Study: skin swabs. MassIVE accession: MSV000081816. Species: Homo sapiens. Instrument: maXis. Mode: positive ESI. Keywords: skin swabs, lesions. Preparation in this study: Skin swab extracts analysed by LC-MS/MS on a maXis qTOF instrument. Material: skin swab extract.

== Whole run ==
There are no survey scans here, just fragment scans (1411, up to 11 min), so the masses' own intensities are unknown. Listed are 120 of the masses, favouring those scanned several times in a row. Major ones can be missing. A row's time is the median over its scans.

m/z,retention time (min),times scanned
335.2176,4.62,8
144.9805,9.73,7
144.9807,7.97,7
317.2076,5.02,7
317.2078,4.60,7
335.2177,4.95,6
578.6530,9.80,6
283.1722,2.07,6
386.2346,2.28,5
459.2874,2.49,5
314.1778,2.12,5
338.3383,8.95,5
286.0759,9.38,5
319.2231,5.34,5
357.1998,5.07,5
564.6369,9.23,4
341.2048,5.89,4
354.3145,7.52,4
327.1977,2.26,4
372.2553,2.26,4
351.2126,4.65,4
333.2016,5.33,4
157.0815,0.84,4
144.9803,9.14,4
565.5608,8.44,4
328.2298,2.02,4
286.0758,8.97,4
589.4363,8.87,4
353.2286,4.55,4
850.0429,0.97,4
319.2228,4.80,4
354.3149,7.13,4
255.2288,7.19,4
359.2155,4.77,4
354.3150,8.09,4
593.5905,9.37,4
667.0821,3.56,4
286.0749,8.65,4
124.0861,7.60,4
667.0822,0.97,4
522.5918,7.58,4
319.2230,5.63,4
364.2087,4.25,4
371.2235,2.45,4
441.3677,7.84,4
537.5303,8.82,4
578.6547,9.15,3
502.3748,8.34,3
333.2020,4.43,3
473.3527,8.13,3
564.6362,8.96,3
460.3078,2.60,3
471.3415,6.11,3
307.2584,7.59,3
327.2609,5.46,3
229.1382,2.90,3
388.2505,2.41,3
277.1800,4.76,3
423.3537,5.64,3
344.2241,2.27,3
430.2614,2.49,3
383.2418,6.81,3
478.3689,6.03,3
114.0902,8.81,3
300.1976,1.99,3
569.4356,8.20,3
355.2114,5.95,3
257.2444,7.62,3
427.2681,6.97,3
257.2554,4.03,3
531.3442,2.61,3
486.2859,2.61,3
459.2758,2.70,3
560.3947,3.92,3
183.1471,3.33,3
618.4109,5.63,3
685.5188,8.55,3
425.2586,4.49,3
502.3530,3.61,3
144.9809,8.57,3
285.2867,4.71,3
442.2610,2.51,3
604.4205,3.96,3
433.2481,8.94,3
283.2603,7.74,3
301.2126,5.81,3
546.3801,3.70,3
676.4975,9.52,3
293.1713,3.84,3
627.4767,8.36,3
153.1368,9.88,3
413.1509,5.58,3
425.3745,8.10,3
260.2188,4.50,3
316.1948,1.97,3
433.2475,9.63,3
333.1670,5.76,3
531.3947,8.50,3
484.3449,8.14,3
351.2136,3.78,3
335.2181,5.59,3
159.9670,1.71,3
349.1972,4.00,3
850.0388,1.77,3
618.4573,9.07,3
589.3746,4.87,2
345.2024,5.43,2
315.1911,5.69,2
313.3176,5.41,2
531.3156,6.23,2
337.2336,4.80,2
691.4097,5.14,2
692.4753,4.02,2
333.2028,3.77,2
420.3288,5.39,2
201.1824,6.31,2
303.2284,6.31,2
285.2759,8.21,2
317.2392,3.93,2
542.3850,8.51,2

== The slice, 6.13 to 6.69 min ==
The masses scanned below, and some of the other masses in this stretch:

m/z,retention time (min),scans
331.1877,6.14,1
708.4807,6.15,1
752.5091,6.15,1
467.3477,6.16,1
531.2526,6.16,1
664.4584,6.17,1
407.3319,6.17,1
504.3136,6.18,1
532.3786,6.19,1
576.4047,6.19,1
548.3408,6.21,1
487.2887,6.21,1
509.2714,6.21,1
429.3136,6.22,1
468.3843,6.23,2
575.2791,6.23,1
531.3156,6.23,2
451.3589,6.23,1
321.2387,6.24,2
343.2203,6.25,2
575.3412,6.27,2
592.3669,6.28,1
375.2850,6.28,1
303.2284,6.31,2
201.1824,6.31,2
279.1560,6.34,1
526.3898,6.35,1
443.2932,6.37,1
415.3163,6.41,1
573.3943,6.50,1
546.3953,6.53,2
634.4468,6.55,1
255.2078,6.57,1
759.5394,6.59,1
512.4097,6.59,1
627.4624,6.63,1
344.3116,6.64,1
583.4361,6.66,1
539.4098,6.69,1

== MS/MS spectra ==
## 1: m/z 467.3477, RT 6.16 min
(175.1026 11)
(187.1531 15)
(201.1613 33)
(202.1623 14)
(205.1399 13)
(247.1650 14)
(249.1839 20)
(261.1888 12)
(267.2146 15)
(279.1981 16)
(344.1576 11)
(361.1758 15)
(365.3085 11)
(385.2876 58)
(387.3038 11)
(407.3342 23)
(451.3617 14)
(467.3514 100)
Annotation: Ion formula probably C31H47O3+. This scan alone may not settle the call.

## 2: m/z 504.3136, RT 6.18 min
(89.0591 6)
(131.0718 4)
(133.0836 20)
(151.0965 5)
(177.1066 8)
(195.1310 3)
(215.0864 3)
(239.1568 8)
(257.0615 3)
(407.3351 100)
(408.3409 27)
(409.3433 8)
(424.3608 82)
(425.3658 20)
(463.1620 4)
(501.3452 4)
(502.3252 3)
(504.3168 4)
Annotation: Tentatively C12-alkyl-5-ethoxy-sulfate, CCCCCCCCCCCCOCCOCCOCCOCCOCCOS(=O)(=O)O or a related isomer (C22H46O9S, [M+NH4]+).

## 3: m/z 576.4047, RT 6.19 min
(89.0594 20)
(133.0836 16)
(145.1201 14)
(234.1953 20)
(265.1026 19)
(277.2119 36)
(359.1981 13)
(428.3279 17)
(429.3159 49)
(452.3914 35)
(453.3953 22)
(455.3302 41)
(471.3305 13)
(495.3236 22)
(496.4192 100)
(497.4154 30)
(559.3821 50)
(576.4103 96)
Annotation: Precursor loses NH3 to 559.3821. Small ions: 89.0594 C4H9O2+. Possible markers: 89.0594 (polyethylene glycol unit). Formula candidates: C29H58N3O6S+, score 0.10.

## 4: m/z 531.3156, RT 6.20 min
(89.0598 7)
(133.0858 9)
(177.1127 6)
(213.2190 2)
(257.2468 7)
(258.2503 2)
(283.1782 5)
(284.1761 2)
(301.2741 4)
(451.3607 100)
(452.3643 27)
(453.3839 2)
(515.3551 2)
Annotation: Tentatively CCCCCCCCCCCCOCCOCCOCCOCCOCCOCCOS(=O)(=O)O or a related isomer (C24H50O10S, [M+H]+).
Peak formulas, by exact mass: m/z 89.0598 C4H9O2+; m/z 133.0858 C6H13O3+; m/z 177.1127 C8H17O4+; m/z 257.2468 C16H33O2+; m/z 301.2741 C18H37O3+; m/z 451.3607 C24H51O7+ loss of SO3

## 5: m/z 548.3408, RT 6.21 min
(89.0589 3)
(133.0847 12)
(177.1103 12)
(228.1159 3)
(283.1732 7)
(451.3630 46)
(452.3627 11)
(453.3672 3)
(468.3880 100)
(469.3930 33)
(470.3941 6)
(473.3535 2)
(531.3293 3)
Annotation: Elutes with scan 4, and the two masses fit one molecule, C24H50O10S, as [M+H]+ there and [M+NH4]+ here. That would make the ion C24H54NO10S+.

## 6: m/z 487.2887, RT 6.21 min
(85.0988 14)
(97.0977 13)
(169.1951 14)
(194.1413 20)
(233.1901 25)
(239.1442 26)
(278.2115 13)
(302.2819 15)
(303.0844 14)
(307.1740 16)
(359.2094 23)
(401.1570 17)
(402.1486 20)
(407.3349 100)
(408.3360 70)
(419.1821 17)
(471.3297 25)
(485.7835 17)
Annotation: The ion is C22H47O9S+. This scan alone may not settle the call.

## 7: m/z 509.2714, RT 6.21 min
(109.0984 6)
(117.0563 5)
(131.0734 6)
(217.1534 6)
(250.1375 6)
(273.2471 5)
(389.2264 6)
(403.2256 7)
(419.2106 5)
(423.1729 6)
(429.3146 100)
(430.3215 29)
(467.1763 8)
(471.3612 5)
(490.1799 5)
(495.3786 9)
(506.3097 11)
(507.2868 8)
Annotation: Elutes with scan 2, and together they fit one molecule, C22H46O9S, as [M+NH4]+ there and [M+Na]+ here. That would make the ion C22H46NaO9S+.
Peak formulas, by exact mass: m/z 117.0563 C5H9O3+; m/z 403.2256 C18H36NaO8+; m/z 429.3146 C22H46NaO6+ loss of SO3
Structure candidates for C22H46O9S [M+Na]+, most likely first: C12-alkyl-5-ethoxy-sulfate, CCCCCCCCCCCCOCCOCCOCCOCCOCCOS(=O)(=O)O 0.29; other 0.71

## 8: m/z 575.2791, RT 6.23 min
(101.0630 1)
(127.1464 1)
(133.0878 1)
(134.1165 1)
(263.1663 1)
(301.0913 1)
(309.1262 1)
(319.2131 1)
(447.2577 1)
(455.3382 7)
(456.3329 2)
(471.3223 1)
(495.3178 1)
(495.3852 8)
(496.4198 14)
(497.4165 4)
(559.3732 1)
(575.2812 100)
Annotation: Appears at about the same time as scan 4, and the two masses fit one molecule, C24H50O10S, as [M+H]+ there and [M+2Na-H]+ here. Without that clue: Small ions: 134.1165 C6H16NO2+, 127.1464 C9H19+.

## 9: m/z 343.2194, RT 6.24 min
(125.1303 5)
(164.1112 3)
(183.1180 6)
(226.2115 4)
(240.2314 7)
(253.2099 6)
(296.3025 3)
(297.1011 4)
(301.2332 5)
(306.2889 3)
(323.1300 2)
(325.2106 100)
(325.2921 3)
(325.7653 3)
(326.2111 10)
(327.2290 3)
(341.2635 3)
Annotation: Ion formula probably C17H31N2O5+. The call may need more than this one scan.
Peak formulas, by exact mass: m/z 183.1180 C14H15+; m/z 240.2314 C15H30NO+; m/z 325.2106 C17H29N2O4+ loss of H2O

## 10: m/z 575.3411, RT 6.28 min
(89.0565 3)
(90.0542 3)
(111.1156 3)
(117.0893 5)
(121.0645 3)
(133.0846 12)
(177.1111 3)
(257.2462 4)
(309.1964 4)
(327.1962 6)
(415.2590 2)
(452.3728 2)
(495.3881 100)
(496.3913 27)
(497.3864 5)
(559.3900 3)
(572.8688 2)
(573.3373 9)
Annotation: Ion formula probably C26H55O11S+. Another ion of the same compound would help confirm this.
Peak formulas, by exact mass: m/z 117.0893 C6H13O2+; m/z 133.0846 C6H13O3+; m/z 495.3881 C26H55O8+ loss of SO3

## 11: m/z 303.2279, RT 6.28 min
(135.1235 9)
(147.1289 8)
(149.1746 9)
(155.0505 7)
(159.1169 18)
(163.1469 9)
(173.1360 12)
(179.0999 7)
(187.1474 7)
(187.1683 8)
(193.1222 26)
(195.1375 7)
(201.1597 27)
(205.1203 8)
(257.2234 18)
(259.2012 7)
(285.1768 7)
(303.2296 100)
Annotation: The ion is C20H31O2+. This scan alone may not settle the call.

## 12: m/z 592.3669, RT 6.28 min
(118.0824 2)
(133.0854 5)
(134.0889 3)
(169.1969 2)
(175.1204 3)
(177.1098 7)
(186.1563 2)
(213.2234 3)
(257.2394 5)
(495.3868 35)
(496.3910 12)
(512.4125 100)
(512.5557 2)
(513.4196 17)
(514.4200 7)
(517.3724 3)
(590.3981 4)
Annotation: Ion formula probably C26H58NO11S+.

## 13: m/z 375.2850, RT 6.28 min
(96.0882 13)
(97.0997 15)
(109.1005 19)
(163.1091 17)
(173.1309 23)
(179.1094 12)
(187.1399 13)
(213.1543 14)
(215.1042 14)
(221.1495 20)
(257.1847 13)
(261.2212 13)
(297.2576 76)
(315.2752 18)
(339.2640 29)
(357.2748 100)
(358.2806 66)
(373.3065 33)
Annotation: The ion is C24H39O3+. This scan alone may not settle the call. Much of the strong signal is not assigned to this ion.

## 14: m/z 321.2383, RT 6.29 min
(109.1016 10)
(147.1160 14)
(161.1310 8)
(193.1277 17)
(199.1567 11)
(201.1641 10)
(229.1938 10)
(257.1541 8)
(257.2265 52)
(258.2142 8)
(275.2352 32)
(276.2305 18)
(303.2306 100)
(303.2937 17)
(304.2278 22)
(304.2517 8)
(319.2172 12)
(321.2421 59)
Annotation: The ion is C20H33O3+. This scan alone may not settle the call.
Peak formulas, by exact mass: m/z 109.1016 C8H13+; m/z 147.1160 C11H15+; m/z 161.1310 C12H17+; m/z 201.1641 C15H21+; m/z 229.1938 C17H25+ loss of C3H8O3; m/z 257.2265 C19H29+ loss of CH2O2 + H2O; m/z 275.2352 C19H31O+ loss of CH2O2; m/z 303.2306 C20H31O2+ loss of H2O; m/z 321.2421 precursor

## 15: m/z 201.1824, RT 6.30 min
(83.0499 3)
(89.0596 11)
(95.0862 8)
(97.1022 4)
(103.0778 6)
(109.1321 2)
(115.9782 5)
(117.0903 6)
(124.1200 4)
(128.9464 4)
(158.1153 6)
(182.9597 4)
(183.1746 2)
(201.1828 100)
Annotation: C12H25O2+; most likely C12H24O2 as [M+H]+. No structure assigned. This scan alone may not settle the call.
Peak formulas, by exact mass: m/z 83.0499 C5H7O+; m/z 95.0862 C7H11+; m/z 97.1022 C7H13+; m/z 117.0903 C6H13O2+ loss of C6H12; m/z 183.1746 C12H23O+ loss of H2O; m/z 201.1828 precursor

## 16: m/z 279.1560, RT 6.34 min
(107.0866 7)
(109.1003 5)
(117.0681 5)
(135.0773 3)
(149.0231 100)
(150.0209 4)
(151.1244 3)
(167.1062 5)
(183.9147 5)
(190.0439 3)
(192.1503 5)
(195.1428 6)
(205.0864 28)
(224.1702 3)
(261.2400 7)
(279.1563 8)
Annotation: Tentatively Dibutyl phthalate, CCCCOC(=O)c1ccccc1C(=O)OCCCC or a related isomer (C16H22O4, [M+H]+).
Peak formulas, by exact mass: m/z 107.0866 C8H11+; m/z 109.1003 C8H13+; m/z 117.0681 C9H9+; m/z 149.0231 C8H5O3+; m/z 167.1062 C10H15O2+; m/z 205.0864 C12H13O3+ loss of C4H10O; m/z 279.1563 precursor
Structure candidates for C16H22O4 [M+H]+, most likely first: Dibutyl phthalate, CCCCOC(=O)c1ccccc1C(=O)OCCCC 0.39; Butyl isobutyl phthalate, CCCCOC(=O)c1ccccc1C(=O)OCC(C)C 0.07; other 0.54

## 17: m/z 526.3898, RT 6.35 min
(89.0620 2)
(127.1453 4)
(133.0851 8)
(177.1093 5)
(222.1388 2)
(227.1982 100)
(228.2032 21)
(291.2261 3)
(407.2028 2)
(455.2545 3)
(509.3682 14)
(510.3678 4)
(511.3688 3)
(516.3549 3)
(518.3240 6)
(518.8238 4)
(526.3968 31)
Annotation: Likely CCCCCCCCCCCC(=O)OCCOCCOCCOCCOCCOCCOCCO or a close isomer (C26H52O9, [M+NH4]+).
Peak formulas, by exact mass: m/z 133.0851 C6H13O3+; m/z 227.1982 C14H27O2+; m/z 509.3682 C26H53O9+ loss of NH3; m/z 526.3968 precursor

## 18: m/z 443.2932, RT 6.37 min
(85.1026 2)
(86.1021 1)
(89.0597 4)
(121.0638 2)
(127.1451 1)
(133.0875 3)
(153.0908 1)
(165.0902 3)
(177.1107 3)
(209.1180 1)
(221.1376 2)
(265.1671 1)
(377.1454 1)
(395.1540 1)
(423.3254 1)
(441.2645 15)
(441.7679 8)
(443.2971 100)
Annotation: Small ions: 89.0597 C4H9O2+, 85.1026 C6H13+. Possible markers: 89.0597 (polyethylene glycol unit).

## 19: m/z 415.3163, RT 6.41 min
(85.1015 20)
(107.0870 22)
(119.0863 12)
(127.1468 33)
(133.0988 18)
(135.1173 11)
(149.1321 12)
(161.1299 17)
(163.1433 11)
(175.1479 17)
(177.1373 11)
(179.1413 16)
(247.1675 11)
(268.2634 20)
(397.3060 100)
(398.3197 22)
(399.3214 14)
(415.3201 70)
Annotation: Ion formula probably C27H43O3+. This scan alone may not settle the call.
Peak formulas, by exact mass: m/z 85.1015 C6H13+; m/z 107.0870 C8H11+; m/z 119.0863 C9H11+; m/z 127.1468 C9H19+; m/z 135.1173 C10H15+; m/z 149.1321 C11H17+; m/z 175.1479 C13H19+; m/z 179.1413 C12H19O+; m/z 247.1675 C16H23O2+; m/z 397.3060 C27H41O2+ loss of H2O; m/z 415.3201 precursor

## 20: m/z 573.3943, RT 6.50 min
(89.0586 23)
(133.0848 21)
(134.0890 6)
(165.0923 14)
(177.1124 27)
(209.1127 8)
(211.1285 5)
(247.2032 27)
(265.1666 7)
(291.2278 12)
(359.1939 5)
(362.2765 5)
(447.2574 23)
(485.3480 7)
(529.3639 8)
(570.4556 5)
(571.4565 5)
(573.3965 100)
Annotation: C31H57O9+; most likely C31H56O9 as [M+H]+. No structure assigned. This scan alone may not settle the call.
Peak formulas, by exact mass: m/z 165.0923 C10H13O2+; m/z 247.2032 C17H27O+; m/z 265.1666 C12H25O6+; m/z 447.2574 C22H39O9+; m/z 485.3480 C27H49O7+ loss of C4H8O2; m/z 573.3965 precursor
Structure candidates for C31H56O9 [M+H]+, most likely first: CCCCCCC(C)(C)c1ccc(OCCOCCOCCOCCOCCOCCOCCOCCO)cc1 0.13; CCCCCCCCCc1ccc(OCCOCCOCCOCCOCCOCCOCCOCCO)cc1 0.11; other 0.76

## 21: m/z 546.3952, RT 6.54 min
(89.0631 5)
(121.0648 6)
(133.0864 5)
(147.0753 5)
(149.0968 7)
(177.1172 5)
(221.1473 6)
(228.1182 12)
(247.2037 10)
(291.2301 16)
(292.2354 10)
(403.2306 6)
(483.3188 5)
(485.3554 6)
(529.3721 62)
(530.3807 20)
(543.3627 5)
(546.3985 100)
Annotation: C29H56NO8+; most likely C29H52O8 as [M+NH4]+. No structure assigned. This scan alone may not settle the call.
Peak formulas, by exact mass: m/z 121.0648 C8H9O+; m/z 149.0968 C10H13O+; m/z 247.2037 C17H27O+; m/z 291.2301 C19H31O2+; m/z 403.2306 C20H35O8+; m/z 529.3721 C29H53O8+ loss of NH3; m/z 546.3985 precursor
Structure candidates for C29H52O8 [M+NH4]+, most likely first: CCCCCCC(C)(C)c1ccc(OCCOCCOCCOCCOCCOCCOCCO)cc1 0.37; CCCCCCCCCc1ccc(OCCOCCOCCOCCOCCOCCOCCO)cc1 0.08; CCCCCC(C)(CC)c1ccc(OCCOCCOCCOCCOCCOCCOCCO)cc1 0.03; other 0.52

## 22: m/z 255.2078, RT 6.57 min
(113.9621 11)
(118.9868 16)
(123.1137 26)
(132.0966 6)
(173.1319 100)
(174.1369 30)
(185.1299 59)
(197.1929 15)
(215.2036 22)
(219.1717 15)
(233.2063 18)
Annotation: Ion formula probably C19H27+. This scan alone may not settle the call. Much of the strong signal is not assigned to this ion.

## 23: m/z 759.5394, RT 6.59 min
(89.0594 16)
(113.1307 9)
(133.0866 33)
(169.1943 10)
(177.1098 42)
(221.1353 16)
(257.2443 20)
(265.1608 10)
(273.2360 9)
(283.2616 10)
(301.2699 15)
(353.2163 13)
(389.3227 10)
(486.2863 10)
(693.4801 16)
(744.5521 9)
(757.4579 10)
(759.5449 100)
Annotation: Small ions: 169.1943 C12H25+, 113.1307 C8H17+, 89.0594 C4H9O2+. Possible markers: 89.0594 (polyethylene glycol unit).

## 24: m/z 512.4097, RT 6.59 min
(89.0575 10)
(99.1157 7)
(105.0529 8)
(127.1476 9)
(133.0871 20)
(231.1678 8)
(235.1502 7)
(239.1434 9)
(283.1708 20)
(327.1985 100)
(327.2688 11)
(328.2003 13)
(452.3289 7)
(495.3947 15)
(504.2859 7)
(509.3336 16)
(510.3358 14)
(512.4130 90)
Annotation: Ion formula probably C33H54NO3+.
Peak formulas, by exact mass: m/z 99.1157 C7H15+; m/z 105.0529 C4H9O3+; m/z 127.1476 C9H19+; m/z 235.1502 C18H19+; m/z 239.1434 C17H19O+; m/z 283.1708 C19H23O2+; m/z 327.1985 C21H27O3+; m/z 327.2688 C23H35O+; m/z 512.4130 precursor

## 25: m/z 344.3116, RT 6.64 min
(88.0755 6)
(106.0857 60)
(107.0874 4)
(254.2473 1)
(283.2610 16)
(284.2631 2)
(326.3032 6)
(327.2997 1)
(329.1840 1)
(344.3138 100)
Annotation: Likely N,N-bis(2-hydroxyethyl)hexadecanamide, CCCCCCCCCCCCCCCC(=O)N(CCO)CCO or a close isomer (C20H41NO3, [M+H]+).
Peak formulas, by exact mass: m/z 88.0755 C4H10NO+; m/z 106.0857 C4H12NO2+; m/z 283.2610 C18H35O2+ loss of C2H7NO; m/z 326.3032 C20H40NO2+ loss of H2O; m/z 344.3138 precursor

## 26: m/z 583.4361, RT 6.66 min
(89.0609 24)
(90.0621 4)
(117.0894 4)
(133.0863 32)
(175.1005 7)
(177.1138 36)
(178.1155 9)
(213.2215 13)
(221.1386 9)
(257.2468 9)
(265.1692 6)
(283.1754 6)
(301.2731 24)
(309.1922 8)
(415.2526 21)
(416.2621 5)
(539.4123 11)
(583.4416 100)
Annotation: Tentatively Polidocanol, CCCCCCCCCCCCOCCOCCOCCOCCOCCOCCOCCOCCOCCO or a related isomer (C30H62O10, [M+H]+).
Peak formulas, by exact mass: m/z 89.0609 C4H9O2+; m/z 117.0894 C6H13O2+; m/z 133.0863 C6H13O3+; m/z 177.1138 C8H17O4+; m/z 213.2215 C14H29O+; m/z 221.1386 C10H21O5+; m/z 257.2468 C16H33O2+; m/z 283.1754 C12H27O7+; m/z 301.2731 C18H37O3+; m/z 309.1922 C14H29O7+; m/z 415.2526 C18H39O10+; m/z 539.4123 C28H59O9+ loss of C2H4O; m/z 583.4416 precursor

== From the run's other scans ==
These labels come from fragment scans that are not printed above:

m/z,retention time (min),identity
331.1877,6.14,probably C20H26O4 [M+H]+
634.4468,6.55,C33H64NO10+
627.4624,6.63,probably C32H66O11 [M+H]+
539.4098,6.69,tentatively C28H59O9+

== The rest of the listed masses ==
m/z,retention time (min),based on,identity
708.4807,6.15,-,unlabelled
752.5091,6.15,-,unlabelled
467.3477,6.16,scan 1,tentatively C31H47O3+
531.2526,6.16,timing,"probably [M+2Na-H]+ of the molecule that gives 504.3136 (tentatively C12-alkyl-5-ethoxy-sulfate or an isomer), usually a lab contaminant"
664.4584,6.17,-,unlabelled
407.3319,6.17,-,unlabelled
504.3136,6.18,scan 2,"tentatively C12-alkyl-5-ethoxy-sulfate or an isomer, C22H46O9S [M+NH4]+, usually a lab contaminant"
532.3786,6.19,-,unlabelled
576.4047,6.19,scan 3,unlabelled
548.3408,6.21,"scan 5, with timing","probably [M+NH4]+ of the molecule that gives 531.3156 (tentatively CCCCCCCCCCCCOCCOCCOCCOCCOCCOCCOS(=O)(=O)O or an isomer), usually a lab contaminant"
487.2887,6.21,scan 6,probably C22H47O9S+
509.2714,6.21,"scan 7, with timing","probably [M+Na]+ of the molecule that gives 504.3136 (tentatively C12-alkyl-5-ethoxy-sulfate or an isomer), usually a lab contaminant"
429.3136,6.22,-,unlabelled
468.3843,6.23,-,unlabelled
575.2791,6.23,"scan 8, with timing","probably [M+2Na-H]+ of the molecule that gives 531.3156 (tentatively CCCCCCCCCCCCOCCOCCOCCOCCOCCOCCOS(=O)(=O)O or an isomer), usually a lab contaminant"
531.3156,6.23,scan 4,"tentatively CCCCCCCCCCCCOCCOCCOCCOCCOCCOCCOS(=O)(=O)O or an isomer, C24H50O10S [M+H]+, usually a lab contaminant"
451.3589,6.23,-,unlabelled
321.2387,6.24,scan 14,probably C20H33O3+
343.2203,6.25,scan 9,tentatively C17H31N2O5+
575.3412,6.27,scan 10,tentatively C26H55O11S+
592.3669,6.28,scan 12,tentatively C26H58NO11S+
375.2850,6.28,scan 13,probably C24H39O3+ (the spectrum may be mixed)
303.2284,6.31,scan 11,probably C20H31O2+
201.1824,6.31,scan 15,probably C12H24O2 [M+H]+
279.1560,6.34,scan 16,"tentatively Dibutyl phthalate or an isomer, C16H22O4 [M+H]+, usually a lab contaminant"
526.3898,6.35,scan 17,"likely CCCCCCCCCCCC(=O)OCCOCCOCCOCCOCCOCCOCCO or an isomer, C26H52O9 [M+NH4]+, usually a lab contaminant"
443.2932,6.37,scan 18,unlabelled
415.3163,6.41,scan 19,tentatively C27H43O3+
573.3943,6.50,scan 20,probably C31H56O9 [M+H]+
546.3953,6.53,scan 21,probably C29H52O8 [M+NH4]+
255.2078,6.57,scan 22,tentatively C19H27+ (the spectrum may be mixed)
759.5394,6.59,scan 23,unlabelled
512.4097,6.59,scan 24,tentatively C33H54NO3+
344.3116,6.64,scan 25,"likely N,N-bis(2-hydroxyethyl)hexadecanamide or an isomer, C20H41NO3 [M+H]+, usually a lab contaminant"
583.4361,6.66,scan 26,"tentatively Polidocanol or an isomer, C30H62O10 [M+H]+, usually a lab contaminant"

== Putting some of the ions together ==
- At 6.18 min, 3 masses probably come from one molecule, tentatively C12-alkyl-5-ethoxy-sulfate or an isomer (C22H46O9S), usually a lab contaminant: 504.3136 [M+NH4]+, 509.2714 [M+Na]+ and 531.2526 [M+2Na-H]+.
- At 6.23 min, 3 masses probably come from one molecule, tentatively CCCCCCCCCCCCOCCOCCOCCOCCOCCOCCOS(=O)(=O)O or an isomer (C24H50O10S), usually a lab contaminant: 531.3156 [M+H]+, 548.3408 [M+NH4]+ and 575.2791 [M+2Na-H]+.